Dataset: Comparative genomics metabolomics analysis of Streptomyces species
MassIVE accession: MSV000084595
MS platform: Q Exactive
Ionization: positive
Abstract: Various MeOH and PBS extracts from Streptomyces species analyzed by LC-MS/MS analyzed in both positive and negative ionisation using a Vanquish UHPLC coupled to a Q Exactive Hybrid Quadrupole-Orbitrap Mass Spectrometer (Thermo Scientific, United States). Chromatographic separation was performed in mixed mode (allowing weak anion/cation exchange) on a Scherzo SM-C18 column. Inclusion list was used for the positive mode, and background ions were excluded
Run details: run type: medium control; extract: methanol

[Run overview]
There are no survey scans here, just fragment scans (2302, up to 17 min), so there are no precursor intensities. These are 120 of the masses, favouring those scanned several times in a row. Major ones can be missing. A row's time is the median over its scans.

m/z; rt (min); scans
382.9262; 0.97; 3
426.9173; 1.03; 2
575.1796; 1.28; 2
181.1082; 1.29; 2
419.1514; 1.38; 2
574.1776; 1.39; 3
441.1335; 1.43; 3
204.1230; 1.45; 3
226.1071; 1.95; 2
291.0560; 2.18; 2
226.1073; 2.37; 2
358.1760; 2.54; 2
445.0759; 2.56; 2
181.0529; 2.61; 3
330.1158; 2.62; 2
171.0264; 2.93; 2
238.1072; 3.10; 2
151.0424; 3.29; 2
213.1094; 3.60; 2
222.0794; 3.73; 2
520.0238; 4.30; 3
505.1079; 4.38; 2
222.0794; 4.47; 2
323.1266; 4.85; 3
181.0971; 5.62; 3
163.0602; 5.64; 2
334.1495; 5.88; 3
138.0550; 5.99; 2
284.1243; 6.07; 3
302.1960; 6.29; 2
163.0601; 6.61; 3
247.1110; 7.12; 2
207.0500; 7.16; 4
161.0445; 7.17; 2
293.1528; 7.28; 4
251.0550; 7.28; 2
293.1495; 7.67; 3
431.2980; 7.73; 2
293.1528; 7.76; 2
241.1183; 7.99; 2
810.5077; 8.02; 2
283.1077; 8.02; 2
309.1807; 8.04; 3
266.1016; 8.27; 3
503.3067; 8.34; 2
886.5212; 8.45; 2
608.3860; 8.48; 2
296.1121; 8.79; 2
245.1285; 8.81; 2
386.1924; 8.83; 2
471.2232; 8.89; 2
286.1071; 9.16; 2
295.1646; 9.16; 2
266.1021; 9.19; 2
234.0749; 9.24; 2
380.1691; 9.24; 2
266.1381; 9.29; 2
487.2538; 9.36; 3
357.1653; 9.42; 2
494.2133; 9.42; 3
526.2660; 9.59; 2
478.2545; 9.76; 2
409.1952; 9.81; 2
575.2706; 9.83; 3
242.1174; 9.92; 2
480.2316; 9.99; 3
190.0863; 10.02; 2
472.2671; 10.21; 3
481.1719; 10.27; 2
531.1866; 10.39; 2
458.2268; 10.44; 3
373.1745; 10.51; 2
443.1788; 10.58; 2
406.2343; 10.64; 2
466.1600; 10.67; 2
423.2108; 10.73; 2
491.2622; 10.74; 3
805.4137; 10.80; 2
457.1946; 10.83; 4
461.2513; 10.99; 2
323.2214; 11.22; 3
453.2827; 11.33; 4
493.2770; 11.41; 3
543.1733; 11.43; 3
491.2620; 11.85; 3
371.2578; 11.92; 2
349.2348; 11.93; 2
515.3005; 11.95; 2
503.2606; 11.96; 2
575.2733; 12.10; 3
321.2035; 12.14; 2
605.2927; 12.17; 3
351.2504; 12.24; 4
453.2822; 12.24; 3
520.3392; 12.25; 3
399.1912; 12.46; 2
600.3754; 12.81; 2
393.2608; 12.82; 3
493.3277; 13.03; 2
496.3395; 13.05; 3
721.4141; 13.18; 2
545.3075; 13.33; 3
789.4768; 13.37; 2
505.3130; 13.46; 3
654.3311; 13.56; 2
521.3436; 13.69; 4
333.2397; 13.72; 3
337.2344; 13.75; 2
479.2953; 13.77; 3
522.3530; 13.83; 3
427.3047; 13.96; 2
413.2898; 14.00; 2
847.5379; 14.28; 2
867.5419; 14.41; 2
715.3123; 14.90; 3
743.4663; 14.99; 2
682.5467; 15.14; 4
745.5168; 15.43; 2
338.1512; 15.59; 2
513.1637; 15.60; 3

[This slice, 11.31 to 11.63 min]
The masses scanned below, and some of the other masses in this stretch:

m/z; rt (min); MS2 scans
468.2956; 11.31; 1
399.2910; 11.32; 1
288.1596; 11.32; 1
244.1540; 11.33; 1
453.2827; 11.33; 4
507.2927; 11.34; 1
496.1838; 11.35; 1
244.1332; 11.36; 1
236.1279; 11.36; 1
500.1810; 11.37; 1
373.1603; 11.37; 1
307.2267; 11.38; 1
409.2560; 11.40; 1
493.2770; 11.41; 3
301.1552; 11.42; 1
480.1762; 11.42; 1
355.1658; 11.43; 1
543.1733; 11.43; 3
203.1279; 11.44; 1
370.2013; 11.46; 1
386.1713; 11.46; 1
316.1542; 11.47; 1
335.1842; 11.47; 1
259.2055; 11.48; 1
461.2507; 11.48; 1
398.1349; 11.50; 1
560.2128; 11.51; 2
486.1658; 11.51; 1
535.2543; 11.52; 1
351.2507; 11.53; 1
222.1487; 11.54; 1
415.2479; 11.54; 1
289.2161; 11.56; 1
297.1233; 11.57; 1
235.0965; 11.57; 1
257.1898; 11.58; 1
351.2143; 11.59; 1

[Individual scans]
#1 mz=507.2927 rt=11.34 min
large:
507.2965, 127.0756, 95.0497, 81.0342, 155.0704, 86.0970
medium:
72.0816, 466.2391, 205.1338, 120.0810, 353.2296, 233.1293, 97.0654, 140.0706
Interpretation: Fragments with one fitting formula: 155.0704 C8H11O3+, 140.0706 C7H10NO2+, 127.0756 C7H11O2+, 120.0810 C8H10N+, 97.0654 C6H9O+, 95.0497 C6H7O+, 86.0970 C5H12N+. Often a marker: 120.0810 (phenylalanine immonium), 86.0970 (leucine or isoleucine immonium); isomers are possible. No formula scored well. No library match.

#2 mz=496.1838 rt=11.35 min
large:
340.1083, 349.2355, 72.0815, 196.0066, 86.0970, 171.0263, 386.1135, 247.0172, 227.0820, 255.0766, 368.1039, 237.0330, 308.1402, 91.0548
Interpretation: Fragments with one fitting formula: 91.0548 C7H7+, 86.0970 C5H12N+. Often a marker: 91.0548 (benzyl or tropylium), 86.0970 (leucine or isoleucine immonium); isomers are possible. No formula scored well. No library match.

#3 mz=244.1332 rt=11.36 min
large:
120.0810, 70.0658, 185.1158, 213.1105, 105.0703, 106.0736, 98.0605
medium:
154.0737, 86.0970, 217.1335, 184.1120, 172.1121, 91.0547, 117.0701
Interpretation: Ion C15H18NO2+, likely [M+H]+ of C15H17NO2; structure open.
Peak formulas, by exact mass: 70.0658: C4H8N+; 86.0970: C5H12N+; 91.0547: C7H7+; 98.0605: C5H8NO+; 105.0703: C8H9+; 117.0701: C9H9+; 120.0810: C8H10N+; 172.1121: C12H14N+ loss of C3H4O2; 184.1120: C13H14N+ loss of C2H4O2

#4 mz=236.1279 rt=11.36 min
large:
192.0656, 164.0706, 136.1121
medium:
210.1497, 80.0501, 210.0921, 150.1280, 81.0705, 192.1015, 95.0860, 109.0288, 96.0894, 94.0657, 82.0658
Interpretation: Composition C13H18NO3+; not identified further.
Peak formulas, by exact mass: 80.0501: C5H6N+; 81.0705: C6H9+; 82.0658: C5H8N+; 94.0657: C6H8N+; 95.0860: C7H11+; 109.0288: C6H5O2+; 136.1121: C9H14N+; 150.1280: C10H16N+ loss of C3H2O3; 164.0706: C9H10NO2+ loss of C4H8O; 192.0656: C10H10NO3+ loss of C3H8; 192.1015: C11H14NO2+ loss of C2H4O

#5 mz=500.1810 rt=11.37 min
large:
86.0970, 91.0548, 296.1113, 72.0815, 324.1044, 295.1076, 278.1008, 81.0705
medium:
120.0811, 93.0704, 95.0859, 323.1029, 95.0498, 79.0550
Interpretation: Fragments with one fitting formula: 120.0811 C8H10N+, 95.0859 C7H11+, 95.0498 C6H7O+, 93.0704 C7H9+, 91.0548 C7H7+, 86.0970 C5H12N+, 81.0705 C6H9+. Often a marker: 120.0811 (phenylalanine immonium), 91.0548 (benzyl or tropylium), 86.0970 (leucine or isoleucine immonium); isomers are possible. No formula scored well. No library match.

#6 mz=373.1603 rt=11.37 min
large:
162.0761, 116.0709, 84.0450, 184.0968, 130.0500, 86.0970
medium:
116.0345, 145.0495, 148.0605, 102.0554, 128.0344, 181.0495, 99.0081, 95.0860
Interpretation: Ion formula probably C16H25N2O8+.
Peak formulas, by exact mass: 84.0450: C4H6NO+; 86.0970: C5H12N+; 95.0860: C7H11+; 99.0081: C4H3O3+; 102.0554: C4H8NO2+; 116.0345: C4H6NO3+; 116.0709: C5H10NO2+; 128.0344: C5H6NO3+; 130.0500: C5H8NO3+; 145.0495: C6H9O4+; 148.0605: C5H10NO4+; 162.0761: C6H12NO4+; 181.0495: C9H9O4+; 184.0968: C9H14NO3+

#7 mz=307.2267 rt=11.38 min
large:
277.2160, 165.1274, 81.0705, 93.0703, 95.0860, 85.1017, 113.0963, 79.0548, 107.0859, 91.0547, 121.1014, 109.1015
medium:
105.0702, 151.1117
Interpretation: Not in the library, but it fragments like FA 18:3;O offset by +12.0000 = +C. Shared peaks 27, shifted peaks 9. So [M+H]+ of C19H30O3. The link is tentative.
Peak formulas, by exact mass: 79.0548: C6H7+; 81.0705: C6H9+; 85.1017: C6H13+; 91.0547: C7H7+; 93.0703: C7H9+; 95.0860: C7H11+; 105.0702: C8H9+; 107.0859: C8H11+; 109.1015: C8H13+; 113.0963: C7H13O+; 121.1014: C9H13+; 151.1117: C10H15O+; 165.1274: C11H17O+; 277.2160: C18H29O2+ loss of CH2O

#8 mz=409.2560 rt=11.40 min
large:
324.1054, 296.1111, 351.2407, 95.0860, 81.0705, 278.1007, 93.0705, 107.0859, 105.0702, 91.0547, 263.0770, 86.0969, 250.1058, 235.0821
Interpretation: Fragments with one fitting formula: 107.0859 C8H11+, 105.0702 C8H9+, 95.0860 C7H11+, 93.0705 C7H9+, 91.0547 C7H7+, 86.0969 C5H12N+, 81.0705 C6H9+. Often a marker: 91.0547 (benzyl or tropylium), 86.0969 (leucine or isoleucine immonium); isomers are possible. No formula scored well. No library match.

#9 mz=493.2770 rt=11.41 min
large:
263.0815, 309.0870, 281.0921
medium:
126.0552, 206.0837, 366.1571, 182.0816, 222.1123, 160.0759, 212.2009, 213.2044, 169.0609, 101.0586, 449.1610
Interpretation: Fragments with one fitting formula: 169.0609 C7H9N2O3+, 126.0552 C6H8NO2+. No formula scored well. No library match.

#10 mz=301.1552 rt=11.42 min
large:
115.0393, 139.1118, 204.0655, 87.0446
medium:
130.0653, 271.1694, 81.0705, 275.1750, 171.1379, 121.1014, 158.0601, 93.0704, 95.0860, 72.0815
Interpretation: Fragments with one fitting formula: 171.1379 C10H19O2+, 158.0601 C10H8NO+, 139.1118 C9H15O+, 130.0653 C9H8N+, 121.1014 C9H13+, 115.0393 C5H7O3+, 95.0860 C7H11+, 93.0704 C7H9+, 87.0446 C4H7O2+, 81.0705 C6H9+. Often a marker: 130.0653 (indole methylene); isomers are possible. Ranked ion formulas (unconfirmed): C17H21N2O3+, score 0.20. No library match.

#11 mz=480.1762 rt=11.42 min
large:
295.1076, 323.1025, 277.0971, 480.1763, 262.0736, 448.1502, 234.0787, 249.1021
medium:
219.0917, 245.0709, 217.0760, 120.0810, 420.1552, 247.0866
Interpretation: Losses from the precursor: CH4O to 448.1502, C8H13NO5 to 277.0971. Ranked ion formulas (unconfirmed): C25H26N3O7+, score 0.54. If right, neutral C25H25N3O7, [M+H]+. Assuming C25H26N3O7+: assigned ions: 448.1502 C24H22N3O6+, 420.1552 C23H22N3O5+, 323.1025 C18H15N2O4+, 295.1076 C17H15N2O3+, 277.0971 C17H13N2O2+, 249.1021 C16H13N2O+, 247.0866 C16H11N2O+, 245.0709 C16H9N2O+, 219.0917 C15H11N2+, 217.0760 C15H9N2+, 120.0810 C8H10N+. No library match.

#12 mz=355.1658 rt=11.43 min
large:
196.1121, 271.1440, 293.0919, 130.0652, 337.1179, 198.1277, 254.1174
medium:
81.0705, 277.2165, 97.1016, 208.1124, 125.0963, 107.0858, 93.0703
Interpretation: Ion C20H23N2O4+, likely [M+H]+ of C20H22N2O4; structure open. This scan alone may not settle the call.
Peak formulas, by exact mass: 81.0705: C6H9+; 93.0703: C7H9+; 97.1016: C7H13+; 107.0858: C8H11+; 125.0963: C8H13O+; 130.0652: C9H8N+; 196.1121: C14H14N+; 198.1277: C14H16N+; 208.1124: C15H14N+; 254.1174: C16H16NO2+; 271.1440: C16H19N2O2+ loss of C4H4O2; 293.0919: C17H13N2O3+

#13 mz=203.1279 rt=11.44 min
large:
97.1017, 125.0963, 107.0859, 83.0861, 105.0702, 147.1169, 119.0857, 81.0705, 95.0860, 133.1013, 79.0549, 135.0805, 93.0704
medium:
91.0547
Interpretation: Ion C10H19O4+, likely [M+H]+ of C10H18O4; structure open.
Peak formulas, by exact mass: 79.0549: C6H7+; 81.0705: C6H9+; 83.0861: C6H11+; 91.0547: C7H7+; 93.0704: C7H9+; 95.0860: C7H11+; 97.1017: C7H13+; 105.0702: C8H9+; 107.0859: C8H11+; 119.0857: C9H11+; 125.0963: C8H13O+ loss of C2H6O3; 135.0805: C9H11O+
Ranked candidates for C10H18O4 [M+H]+: COC(=O)CCCCCCCC(=O)O, p=0.16; Sebacic acid, O=C(O)CCCCCCCCC(=O)O, p=0.15; something else, p=0.69

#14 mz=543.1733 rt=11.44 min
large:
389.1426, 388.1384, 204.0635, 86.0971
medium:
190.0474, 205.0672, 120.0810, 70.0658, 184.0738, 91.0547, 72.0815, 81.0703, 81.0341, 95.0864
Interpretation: Fragments with one fitting formula: 120.0810 C8H10N+, 91.0547 C7H7+, 86.0971 C5H12N+, 81.0703 C6H9+, 81.0341 C5H5O+. Ranked ion formulas (unconfirmed): C28H28N2NaO8+, score 0.18. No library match.

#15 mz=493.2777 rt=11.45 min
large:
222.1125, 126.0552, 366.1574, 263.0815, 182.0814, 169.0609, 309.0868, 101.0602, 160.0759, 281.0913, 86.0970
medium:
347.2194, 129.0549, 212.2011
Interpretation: Losses from the precursor: C6H10O4 to 347.2194. Fragments with one fitting formula: 169.0609 C7H9N2O3+, 129.0549 C6H9O3+, 126.0552 C6H8NO2+, 101.0602 C5H9O2+, 86.0970 C5H12N+. Often a marker: 86.0970 (leucine or isoleucine immonium); isomers are possible. No formula scored well. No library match.

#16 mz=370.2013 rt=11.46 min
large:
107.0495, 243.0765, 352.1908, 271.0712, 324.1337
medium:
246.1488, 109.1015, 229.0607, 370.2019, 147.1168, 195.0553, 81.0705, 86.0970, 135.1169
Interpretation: Composition C22H28NO4+; not identified further.
Peak formulas, by exact mass: 81.0705: C6H9+; 86.0970: C5H12N+; 107.0495: C7H7O+; 109.1015: C8H13+; 135.1169: C10H15+; 147.1168: C11H15+; 246.1488: C15H20NO2+; 352.1908: C22H26NO3+ loss of H2O; 370.2019: precursor

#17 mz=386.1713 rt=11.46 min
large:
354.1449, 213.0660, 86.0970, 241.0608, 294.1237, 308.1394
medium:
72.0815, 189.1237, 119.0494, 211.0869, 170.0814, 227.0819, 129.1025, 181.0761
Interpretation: Losses from the precursor: CH4O to 354.1449. Ranked ion formulas (unconfirmed): C20H24N3O5+, score 0.74. If right, neutral C20H23N3O5, [M+H]+. Assuming C20H24N3O5+: assigned ions: 354.1449 C19H20N3O4+, 308.1394 C18H18N3O2+, 294.1237 C17H16N3O2+, 241.0608 C13H9N2O3+, 227.0819 C13H11N2O2+, 213.0660 C12H9N2O2+, 211.0869 C13H11N2O+, 189.1237 C8H17N2O3+, 181.0761 C12H9N2+, 170.0814 C8H12NO3+, 129.1025 C6H13N2O+, 119.0494 C8H7O+, 86.0970 C5H12N+, 72.0815 C4H10N+. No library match.

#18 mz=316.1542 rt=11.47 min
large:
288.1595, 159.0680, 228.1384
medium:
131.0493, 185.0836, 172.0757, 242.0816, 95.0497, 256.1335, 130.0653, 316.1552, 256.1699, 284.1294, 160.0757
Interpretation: Composition C18H22NO4+; not identified further.
Peak formulas, by exact mass: 95.0497: C6H7O+; 130.0653: C9H8N+; 131.0493: C9H7O+; 159.0680: C10H9NO+•; 160.0757: C10H10NO+; 172.0757: C11H10NO+; 185.0836: C12H11NO+•; 228.1384: C15H18NO+ loss of C3H4O3; 242.0816: C14H12NO3+ loss of C4H10O; 256.1335: C16H18NO2+ loss of C2H4O2; 284.1294: C17H18NO3+ loss of CH4O; 288.1595: C17H22NO3+ loss of CO; 316.1552: precursor

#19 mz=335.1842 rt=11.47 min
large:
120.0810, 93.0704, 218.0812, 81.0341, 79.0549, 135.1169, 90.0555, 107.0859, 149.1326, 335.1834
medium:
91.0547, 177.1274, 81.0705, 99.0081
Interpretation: Fragments with one fitting formula: 149.1326 C11H17+, 135.1169 C10H15+, 120.0810 C8H10N+, 107.0859 C8H11+, 99.0081 C4H3O3+, 93.0704 C7H9+, 91.0547 C7H7+, 90.0555 C3H8NO2+, 81.0705 C6H9+, 81.0341 C5H5O+. Often a marker: 120.0810 (phenylalanine immonium), 91.0547 (benzyl or tropylium); isomers are possible. No formula scored well. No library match.

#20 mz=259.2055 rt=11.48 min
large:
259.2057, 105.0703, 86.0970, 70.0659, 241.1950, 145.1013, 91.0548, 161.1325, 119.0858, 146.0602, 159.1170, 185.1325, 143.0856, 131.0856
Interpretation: Losses from the precursor: H2O to 241.1950. Fragments with one fitting formula: 161.1325 C12H17+, 159.1170 C12H15+, 145.1013 C11H13+, 143.0856 C11H11+, 131.0856 C10H11+, 119.0858 C9H11+, 105.0703 C8H9+, 91.0548 C7H7+. Often a marker: 91.0548 (benzyl or tropylium); isomers are possible. No formula scored well. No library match.

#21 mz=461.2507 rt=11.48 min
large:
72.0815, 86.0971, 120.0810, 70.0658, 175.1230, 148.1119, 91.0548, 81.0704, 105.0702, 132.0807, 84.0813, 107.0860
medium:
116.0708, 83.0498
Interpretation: Fragments with one fitting formula: 148.1119 C10H14N+, 132.0807 C9H10N+, 120.0810 C8H10N+, 116.0708 C5H10NO2+, 107.0860 C8H11+, 105.0702 C8H9+, 91.0548 C7H7+, 86.0971 C5H12N+, 84.0813 C5H10N+, 83.0498 C5H7O+, 81.0704 C6H9+. Often a marker: 120.0810 (phenylalanine immonium), 91.0548 (benzyl or tropylium), 86.0971 (leucine or isoleucine immonium); isomers are possible. No formula scored well. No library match.

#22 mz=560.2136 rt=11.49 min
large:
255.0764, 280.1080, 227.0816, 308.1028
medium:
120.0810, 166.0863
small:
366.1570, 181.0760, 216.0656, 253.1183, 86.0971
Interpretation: Fragments with one fitting formula: 120.0810 C8H10N+. No formula scored well. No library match.

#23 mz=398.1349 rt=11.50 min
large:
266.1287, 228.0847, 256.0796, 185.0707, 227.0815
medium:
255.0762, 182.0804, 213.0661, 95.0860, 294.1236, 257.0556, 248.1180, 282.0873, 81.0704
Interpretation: Fragments with one fitting formula: 95.0860 C7H11+, 81.0704 C6H9+. No formula scored well. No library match.

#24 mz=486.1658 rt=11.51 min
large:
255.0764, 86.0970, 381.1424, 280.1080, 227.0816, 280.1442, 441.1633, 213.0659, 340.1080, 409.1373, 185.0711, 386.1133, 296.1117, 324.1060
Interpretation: Losses from the precursor: C6H10O4 to 340.1080. Fragments with one fitting formula: 86.0970 C5H12N+. Often a marker: 86.0970 (leucine or isoleucine immonium); isomers are possible. No formula scored well. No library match.

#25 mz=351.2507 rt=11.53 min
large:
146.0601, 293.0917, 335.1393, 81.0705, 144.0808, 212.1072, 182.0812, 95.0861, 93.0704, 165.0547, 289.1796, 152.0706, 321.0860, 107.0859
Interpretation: Ion formula probably C19H36NaO4+. This ion alone may not settle the call. Much of the strong signal is not assigned to this ion.

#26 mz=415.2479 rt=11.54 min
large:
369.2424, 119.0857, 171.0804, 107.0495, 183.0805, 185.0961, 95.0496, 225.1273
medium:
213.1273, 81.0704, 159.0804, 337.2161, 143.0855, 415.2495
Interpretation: Composition C25H35O5+; not identified further.
Peak formulas, by exact mass: 81.0704: C6H9+; 95.0496: C6H7O+; 107.0495: C7H7O+; 119.0857: C9H11+; 143.0855: C11H11+; 159.0804: C11H11O+; 171.0804: C12H11O+; 183.0805: C13H11O+; 185.0961: C13H13O+; 213.1273: C15H17O+; 225.1273: C16H17O+; 337.2161: C23H29O2+ loss of C2H6O3; 369.2424: C24H33O3+ loss of CH2O2; 415.2495: precursor

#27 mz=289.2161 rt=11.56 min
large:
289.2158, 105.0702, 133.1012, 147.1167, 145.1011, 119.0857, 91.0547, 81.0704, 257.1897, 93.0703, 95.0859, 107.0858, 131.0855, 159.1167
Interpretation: Composition C19H29O2+; not identified further.
Peak formulas, by exact mass: 81.0704: C6H9+; 91.0547: C7H7+; 93.0703: C7H9+; 95.0859: C7H11+; 105.0702: C8H9+; 107.0858: C8H11+; 119.0857: C9H11+; 131.0855: C10H11+; 133.1012: C10H13+; 145.1011: C11H13+; 147.1167: C11H15+; 159.1167: C12H15+; 257.1897: C18H25O+ loss of CH4O; 289.2158: precursor

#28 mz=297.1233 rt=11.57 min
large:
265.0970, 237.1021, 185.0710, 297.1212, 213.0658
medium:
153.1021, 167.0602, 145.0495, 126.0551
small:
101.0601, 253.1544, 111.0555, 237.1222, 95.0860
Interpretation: Losses from the precursor: CH4O to 265.0970, C2H4O2 to 237.1021. Ranked ion formulas (unconfirmed): C17H17N2O3+, score 0.88. If right, neutral C17H16N2O3, [M+H]+. Assuming C17H17N2O3+: fragment formulas: 265.0970 C16H13N2O2+, 237.1021 C15H13N2O+, 213.0658 C12H9N2O2+, 185.0710 C11H9N2O+, 167.0602 C11H7N2+, 126.0551 C6H8NO2+, 101.0601 C5H9O2+. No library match.

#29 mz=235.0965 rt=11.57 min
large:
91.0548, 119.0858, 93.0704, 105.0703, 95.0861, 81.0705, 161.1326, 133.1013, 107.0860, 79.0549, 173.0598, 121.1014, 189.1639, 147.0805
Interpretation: Ion C13H15O4+, likely [M+H]+ of C13H14O4; structure open.
Peak formulas, by exact mass: 79.0549: C6H7+; 81.0705: C6H9+; 91.0548: C7H7+; 93.0704: C7H9+; 95.0861: C7H11+; 105.0703: C8H9+; 107.0860: C8H11+; 119.0858: C9H11+; 121.1014: C9H13+; 133.1013: C10H13+; 147.0805: C10H11O+ loss of C3H4O3; 173.0598: C11H9O2+ loss of C2H6O2

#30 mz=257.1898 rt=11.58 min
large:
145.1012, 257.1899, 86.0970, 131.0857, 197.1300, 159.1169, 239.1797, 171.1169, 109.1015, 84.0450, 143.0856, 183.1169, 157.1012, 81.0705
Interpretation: Losses from the precursor: H2O to 239.1797. Fragments with one fitting formula: 171.1169 C13H15+, 159.1169 C12H15+, 157.1012 C12H13+, 145.1012 C11H13+, 143.0856 C11H11+, 131.0857 C10H11+, 109.1015 C8H13+, 81.0705 C6H9+. No formula scored well. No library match.

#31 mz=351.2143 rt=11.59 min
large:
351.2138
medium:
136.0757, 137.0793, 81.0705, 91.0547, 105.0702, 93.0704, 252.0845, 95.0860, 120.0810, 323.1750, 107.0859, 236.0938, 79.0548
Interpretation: Fragments with one fitting formula: 136.0757 C8H10NO+, 120.0810 C8H10N+, 107.0859 C8H11+, 105.0702 C8H9+, 95.0860 C7H11+, 93.0704 C7H9+, 91.0547 C7H7+, 81.0705 C6H9+, 79.0548 C6H7+. Often a marker: 136.0757 (tyrosine immonium), 120.0810 (phenylalanine immonium), 91.0547 (benzyl or tropylium); isomers are possible. No formula scored well. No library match.

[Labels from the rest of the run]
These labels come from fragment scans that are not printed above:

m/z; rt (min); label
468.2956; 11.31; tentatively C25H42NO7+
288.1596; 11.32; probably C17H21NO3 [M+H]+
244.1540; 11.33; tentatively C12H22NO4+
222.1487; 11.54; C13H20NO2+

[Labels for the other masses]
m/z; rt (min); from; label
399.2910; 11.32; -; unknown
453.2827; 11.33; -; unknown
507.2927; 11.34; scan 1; unknown
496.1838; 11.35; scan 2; unknown
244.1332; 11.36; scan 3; probably C15H17NO2 [M+H]+
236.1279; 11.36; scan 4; C13H18NO3+
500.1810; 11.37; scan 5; unknown
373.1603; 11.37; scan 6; tentatively C16H25N2O8+
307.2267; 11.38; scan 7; probably C19H30O3 [M+H]+
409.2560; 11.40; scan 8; unknown
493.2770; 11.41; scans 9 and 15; unknown
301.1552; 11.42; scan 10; unknown
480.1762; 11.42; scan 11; unknown
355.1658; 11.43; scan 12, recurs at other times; probably C20H22N2O4 [M+H]+ (perhaps background, or a peak's tail)
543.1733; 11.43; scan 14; unknown
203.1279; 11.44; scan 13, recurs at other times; probably C10H18O4 [M+H]+ (perhaps background, or a peak's tail)
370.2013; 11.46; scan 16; C22H28NO4+
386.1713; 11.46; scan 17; unknown
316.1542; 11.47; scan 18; C18H22NO4+
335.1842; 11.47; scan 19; unknown
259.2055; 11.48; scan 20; unknown
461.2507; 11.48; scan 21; unknown
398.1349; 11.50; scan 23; unknown
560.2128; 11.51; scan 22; unknown
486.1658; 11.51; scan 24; unknown
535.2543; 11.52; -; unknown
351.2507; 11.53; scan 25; tentatively C19H36NaO4+ (the spectrum may be mixed)
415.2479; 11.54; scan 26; C25H35O5+
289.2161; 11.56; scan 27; C19H29O2+
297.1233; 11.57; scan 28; unknown
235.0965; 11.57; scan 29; probably C13H14O4 [M+H]+
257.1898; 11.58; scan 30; unknown
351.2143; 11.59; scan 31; unknown